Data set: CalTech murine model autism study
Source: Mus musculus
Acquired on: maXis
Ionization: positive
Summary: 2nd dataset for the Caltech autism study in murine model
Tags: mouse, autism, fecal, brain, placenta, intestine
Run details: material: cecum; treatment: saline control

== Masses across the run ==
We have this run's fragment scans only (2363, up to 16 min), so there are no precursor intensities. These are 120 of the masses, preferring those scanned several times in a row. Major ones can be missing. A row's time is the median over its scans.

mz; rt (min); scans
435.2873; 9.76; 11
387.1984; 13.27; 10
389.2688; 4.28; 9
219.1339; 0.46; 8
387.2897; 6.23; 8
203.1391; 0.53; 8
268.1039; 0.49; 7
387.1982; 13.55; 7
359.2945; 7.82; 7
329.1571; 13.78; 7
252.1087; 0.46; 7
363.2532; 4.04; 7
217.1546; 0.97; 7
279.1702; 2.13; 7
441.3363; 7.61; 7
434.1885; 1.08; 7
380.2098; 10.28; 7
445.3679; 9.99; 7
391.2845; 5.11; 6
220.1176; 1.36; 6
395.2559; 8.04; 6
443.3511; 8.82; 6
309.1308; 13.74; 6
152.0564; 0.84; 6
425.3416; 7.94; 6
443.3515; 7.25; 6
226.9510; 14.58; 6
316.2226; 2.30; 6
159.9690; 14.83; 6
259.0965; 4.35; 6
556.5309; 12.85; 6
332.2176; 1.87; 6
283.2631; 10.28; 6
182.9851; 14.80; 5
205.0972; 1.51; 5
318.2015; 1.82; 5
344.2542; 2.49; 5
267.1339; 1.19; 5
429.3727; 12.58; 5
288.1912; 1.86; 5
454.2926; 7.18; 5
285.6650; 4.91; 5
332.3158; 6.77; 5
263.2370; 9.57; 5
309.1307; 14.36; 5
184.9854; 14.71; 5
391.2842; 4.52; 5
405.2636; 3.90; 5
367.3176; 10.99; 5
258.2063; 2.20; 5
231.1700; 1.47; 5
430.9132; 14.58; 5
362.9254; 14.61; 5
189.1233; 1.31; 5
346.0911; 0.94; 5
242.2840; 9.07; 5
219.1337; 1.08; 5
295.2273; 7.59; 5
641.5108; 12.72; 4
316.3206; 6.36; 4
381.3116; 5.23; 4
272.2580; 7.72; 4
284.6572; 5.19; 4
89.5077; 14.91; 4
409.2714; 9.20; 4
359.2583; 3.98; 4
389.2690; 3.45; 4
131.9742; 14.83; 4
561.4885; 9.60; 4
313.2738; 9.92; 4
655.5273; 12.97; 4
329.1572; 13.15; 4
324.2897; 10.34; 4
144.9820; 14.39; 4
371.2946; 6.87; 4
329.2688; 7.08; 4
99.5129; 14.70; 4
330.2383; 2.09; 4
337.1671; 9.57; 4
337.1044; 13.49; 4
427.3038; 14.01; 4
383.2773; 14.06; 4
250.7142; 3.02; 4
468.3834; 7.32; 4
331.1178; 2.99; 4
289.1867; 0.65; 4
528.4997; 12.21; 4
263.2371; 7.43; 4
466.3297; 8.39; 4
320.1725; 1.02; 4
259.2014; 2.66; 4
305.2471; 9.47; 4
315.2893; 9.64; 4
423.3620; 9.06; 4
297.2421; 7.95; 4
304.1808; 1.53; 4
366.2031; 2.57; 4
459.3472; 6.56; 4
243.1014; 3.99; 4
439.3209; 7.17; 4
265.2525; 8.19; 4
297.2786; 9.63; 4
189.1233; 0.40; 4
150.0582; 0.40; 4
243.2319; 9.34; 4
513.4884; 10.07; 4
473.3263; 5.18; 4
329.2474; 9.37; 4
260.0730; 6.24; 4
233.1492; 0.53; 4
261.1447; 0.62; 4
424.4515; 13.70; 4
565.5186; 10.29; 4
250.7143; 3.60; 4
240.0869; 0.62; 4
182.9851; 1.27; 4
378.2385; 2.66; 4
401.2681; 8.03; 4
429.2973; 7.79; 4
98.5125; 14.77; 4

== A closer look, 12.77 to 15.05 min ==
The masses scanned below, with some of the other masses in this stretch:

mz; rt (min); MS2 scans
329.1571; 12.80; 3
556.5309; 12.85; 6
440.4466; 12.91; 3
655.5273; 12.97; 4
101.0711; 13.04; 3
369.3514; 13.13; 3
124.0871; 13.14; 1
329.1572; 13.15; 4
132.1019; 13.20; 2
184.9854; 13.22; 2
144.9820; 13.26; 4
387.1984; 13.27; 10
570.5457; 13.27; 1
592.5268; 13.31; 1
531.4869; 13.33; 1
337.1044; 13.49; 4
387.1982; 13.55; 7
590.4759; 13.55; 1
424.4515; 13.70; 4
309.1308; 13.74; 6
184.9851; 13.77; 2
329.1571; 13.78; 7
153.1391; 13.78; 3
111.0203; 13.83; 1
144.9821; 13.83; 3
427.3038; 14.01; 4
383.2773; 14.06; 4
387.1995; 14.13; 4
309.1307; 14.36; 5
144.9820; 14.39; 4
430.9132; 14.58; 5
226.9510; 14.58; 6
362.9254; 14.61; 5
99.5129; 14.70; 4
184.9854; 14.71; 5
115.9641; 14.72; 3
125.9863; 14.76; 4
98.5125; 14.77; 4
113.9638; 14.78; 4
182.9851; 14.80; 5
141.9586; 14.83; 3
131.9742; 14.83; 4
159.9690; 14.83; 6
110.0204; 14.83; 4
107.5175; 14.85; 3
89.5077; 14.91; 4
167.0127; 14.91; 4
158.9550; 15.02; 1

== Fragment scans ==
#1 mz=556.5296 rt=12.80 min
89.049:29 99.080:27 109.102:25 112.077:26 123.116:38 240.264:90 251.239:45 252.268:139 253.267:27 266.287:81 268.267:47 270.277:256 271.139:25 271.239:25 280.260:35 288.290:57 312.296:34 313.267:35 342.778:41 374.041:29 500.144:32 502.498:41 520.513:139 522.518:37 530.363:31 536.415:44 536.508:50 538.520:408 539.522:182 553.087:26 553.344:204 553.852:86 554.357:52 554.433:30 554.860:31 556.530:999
C34H70NO4+; most likely C34H69NO4 as [M+H]+. No structure assigned.

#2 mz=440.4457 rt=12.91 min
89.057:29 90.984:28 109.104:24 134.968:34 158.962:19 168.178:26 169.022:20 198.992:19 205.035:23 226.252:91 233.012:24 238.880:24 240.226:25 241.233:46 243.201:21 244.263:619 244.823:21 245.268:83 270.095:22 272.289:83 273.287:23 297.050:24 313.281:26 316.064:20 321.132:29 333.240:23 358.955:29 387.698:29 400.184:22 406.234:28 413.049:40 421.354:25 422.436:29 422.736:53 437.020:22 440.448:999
Tentative composition C28H58NO2+. Confidence 0.86.
Peak assignments:
226.252 = C15H32N+
244.263 = C15H34NO+ loss of C13H24O
422.436 = C28H56NO+ loss of H2O
440.448 = C28H58NO2+ precursor

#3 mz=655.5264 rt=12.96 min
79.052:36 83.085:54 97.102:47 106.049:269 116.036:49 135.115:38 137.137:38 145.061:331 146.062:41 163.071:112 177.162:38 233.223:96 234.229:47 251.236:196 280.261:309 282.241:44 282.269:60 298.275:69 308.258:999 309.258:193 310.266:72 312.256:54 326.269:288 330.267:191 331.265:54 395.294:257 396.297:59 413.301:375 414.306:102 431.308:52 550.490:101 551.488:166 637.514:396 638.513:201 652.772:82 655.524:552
C37H71N2O7+; most likely C37H70N2O7 as [M+H]+. No structure assigned. Confidence 0.96. Class: Carboxylic acids and derivatives.
Peak assignments:
83.085 = C6H11+
97.102 = C7H13+
106.049 = C3H8NO3+
145.061 = C5H9N2O3+
163.071 = C5H11N2O4+
233.223 = C12H29N2O2+
251.236 = C17H31O+
282.241 = C17H32NO2+
308.258 = C19H34NO2+
326.269 = C19H36NO3+
330.267 = C21H34N2O+•
413.301 = C22H41N2O5+
637.514 = C37H69N2O6+ loss of H2O
655.524 = C37H71N2O7+ precursor
Possible structures for C37H70N2O7 [M+H]+ (probability):
CC(C)CCCCCCCCCCCC(=O)OC(CCCCCCCCCCCC(C)C)CC(=O)NCC(=O)NC(CO)C(=O)O: 49%
NAGlySer 15:0/17:0, CCCCCCCCCCCCCCC(=O)OC(CCCCCCCC)CCCCCCCC(=O)NCC(=O)NC(CO)C(=O)O: 5%
other: 46%

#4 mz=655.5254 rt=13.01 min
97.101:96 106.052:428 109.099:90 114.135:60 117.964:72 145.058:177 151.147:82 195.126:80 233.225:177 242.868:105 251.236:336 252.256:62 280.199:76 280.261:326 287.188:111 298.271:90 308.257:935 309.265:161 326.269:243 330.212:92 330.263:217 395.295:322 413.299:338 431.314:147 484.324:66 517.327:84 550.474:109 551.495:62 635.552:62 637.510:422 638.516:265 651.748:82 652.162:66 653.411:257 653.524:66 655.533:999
Small ions: 97.101 C7H13+.

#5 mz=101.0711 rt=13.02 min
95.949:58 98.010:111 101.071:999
Tentative composition C4H9N2O+. This scan alone may not settle the call.

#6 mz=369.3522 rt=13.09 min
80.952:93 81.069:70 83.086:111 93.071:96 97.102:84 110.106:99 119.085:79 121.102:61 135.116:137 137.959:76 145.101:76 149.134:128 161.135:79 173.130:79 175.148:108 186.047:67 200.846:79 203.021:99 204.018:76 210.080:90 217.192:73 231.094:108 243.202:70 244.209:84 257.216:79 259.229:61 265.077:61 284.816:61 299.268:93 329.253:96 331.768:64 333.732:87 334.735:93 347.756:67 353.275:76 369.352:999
Tentative composition C27H45+. This scan alone may not settle the call.

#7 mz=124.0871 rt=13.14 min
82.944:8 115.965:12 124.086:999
Tentative composition C6H10N3+. This scan alone may not settle the call.

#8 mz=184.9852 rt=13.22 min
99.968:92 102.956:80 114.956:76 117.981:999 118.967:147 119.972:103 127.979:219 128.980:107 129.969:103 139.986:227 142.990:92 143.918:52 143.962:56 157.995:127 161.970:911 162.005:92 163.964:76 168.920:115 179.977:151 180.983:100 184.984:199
Reads as inorganic or metal-containing ion. Confidence 0.80.

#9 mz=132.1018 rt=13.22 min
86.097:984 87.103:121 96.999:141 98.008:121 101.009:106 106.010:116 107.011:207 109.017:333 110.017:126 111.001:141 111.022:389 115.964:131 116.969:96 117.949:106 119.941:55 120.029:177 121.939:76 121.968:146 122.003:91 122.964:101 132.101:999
C6H14NO2+; most likely C6H13NO2 as [M+H]+. No structure assigned. Some main peaks are unassigned, so the spectrum may be mixed.

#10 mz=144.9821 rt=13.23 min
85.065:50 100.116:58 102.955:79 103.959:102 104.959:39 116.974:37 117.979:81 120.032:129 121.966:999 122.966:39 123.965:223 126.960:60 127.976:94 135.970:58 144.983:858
Reads as inorganic or metal-containing ion. Confidence 0.80.

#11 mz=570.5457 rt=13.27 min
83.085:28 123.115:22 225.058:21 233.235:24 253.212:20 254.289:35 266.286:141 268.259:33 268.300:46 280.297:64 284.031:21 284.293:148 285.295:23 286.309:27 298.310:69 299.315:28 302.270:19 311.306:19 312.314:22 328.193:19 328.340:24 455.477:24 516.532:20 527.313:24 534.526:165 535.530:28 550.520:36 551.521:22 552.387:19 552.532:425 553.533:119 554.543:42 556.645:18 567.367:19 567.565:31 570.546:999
The ion is C35H72NO4+. This scan alone may not settle the call.

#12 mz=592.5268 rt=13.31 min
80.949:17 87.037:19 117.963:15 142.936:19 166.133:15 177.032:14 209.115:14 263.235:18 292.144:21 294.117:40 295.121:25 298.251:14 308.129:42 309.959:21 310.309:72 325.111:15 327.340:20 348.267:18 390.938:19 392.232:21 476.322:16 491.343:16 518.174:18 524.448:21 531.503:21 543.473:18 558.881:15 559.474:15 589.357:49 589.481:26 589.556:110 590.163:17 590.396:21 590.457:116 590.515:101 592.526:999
Tentative composition C35H71NNaO4+. This ion alone may not settle the call.

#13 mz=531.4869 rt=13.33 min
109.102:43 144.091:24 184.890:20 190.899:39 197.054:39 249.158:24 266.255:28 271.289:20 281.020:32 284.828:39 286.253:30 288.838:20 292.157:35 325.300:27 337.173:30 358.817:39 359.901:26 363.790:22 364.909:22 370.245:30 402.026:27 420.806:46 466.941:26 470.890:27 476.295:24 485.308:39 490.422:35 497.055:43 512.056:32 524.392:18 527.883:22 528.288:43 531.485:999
Tentative composition C32H64N2NaO2+. This ion alone may not settle the call.

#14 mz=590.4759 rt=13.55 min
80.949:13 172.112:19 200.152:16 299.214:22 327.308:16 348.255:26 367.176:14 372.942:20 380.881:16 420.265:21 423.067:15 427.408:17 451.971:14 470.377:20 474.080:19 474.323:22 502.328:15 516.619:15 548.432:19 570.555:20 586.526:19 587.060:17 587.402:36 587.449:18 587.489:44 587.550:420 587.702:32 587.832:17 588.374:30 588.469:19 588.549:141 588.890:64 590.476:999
The ion is C34H65NNaO5+. This ion alone may not settle the call.

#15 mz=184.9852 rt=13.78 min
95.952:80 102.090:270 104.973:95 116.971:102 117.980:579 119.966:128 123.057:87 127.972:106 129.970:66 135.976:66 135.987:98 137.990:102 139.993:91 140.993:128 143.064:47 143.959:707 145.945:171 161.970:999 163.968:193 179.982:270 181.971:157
Reads as inorganic or metal-containing ion. Confidence 0.80.

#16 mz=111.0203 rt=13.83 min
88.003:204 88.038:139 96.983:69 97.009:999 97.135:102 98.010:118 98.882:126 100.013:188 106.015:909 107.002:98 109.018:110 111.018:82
Tentative composition C2H8O3P+. This scan alone may not settle the call. Some main peaks are unassigned, so the spectrum may be mixed.

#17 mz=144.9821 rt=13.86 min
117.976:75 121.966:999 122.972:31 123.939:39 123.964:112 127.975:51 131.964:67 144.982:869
Reads as inorganic or metal-containing ion. Confidence 0.80.

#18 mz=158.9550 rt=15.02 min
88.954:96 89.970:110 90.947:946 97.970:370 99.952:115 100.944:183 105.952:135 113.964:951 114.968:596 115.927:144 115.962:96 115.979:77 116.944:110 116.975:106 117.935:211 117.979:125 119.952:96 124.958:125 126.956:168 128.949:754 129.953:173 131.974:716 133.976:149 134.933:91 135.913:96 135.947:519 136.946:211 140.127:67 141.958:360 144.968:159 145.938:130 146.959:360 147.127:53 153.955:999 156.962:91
Reads as inorganic or metal-containing ion. Confidence 0.80.

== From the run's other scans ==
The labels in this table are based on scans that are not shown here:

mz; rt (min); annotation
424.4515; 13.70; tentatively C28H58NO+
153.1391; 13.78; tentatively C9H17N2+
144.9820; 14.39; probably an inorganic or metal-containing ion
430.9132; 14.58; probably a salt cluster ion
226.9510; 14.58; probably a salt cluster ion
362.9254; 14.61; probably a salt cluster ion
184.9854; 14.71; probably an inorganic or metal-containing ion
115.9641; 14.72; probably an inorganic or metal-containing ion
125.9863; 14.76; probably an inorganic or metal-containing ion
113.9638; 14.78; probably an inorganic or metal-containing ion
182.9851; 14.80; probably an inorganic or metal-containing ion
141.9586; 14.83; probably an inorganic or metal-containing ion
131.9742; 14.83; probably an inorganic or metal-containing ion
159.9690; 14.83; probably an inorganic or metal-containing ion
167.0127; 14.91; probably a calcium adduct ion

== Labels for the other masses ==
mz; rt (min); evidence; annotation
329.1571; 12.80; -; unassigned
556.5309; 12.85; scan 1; probably C34H69NO4 [M+H]+
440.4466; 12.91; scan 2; tentatively C28H58NO2+
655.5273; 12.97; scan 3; probably C37H70N2O7 [M+H]+
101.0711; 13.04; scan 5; tentatively C4H9N2O+
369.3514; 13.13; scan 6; tentatively C27H45+
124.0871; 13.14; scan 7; tentatively C6H10N3+
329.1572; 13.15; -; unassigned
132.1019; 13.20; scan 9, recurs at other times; probably C6H13NO2 [M+H]+ (the spectrum may be mixed) (perhaps background, or a peak's tail)
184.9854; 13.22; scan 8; probably an inorganic or metal-containing ion
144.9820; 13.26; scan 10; probably an inorganic or metal-containing ion
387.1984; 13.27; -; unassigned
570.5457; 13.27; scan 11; probably C35H72NO4+
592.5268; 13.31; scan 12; tentatively C35H71NNaO4+
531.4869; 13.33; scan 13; tentatively C32H64N2NaO2+
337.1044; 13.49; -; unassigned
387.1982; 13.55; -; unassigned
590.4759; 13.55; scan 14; probably C34H65NNaO5+
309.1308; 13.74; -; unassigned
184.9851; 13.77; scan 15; probably an inorganic or metal-containing ion
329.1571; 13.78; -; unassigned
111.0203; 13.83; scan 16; tentatively C2H8O3P+ (the spectrum may be mixed)
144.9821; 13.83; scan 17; probably an inorganic or metal-containing ion
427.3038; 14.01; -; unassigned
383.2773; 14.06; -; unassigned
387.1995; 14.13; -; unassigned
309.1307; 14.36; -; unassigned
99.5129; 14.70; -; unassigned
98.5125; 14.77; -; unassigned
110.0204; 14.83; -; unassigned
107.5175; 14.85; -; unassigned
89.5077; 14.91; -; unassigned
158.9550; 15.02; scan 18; probably an inorganic or metal-containing ion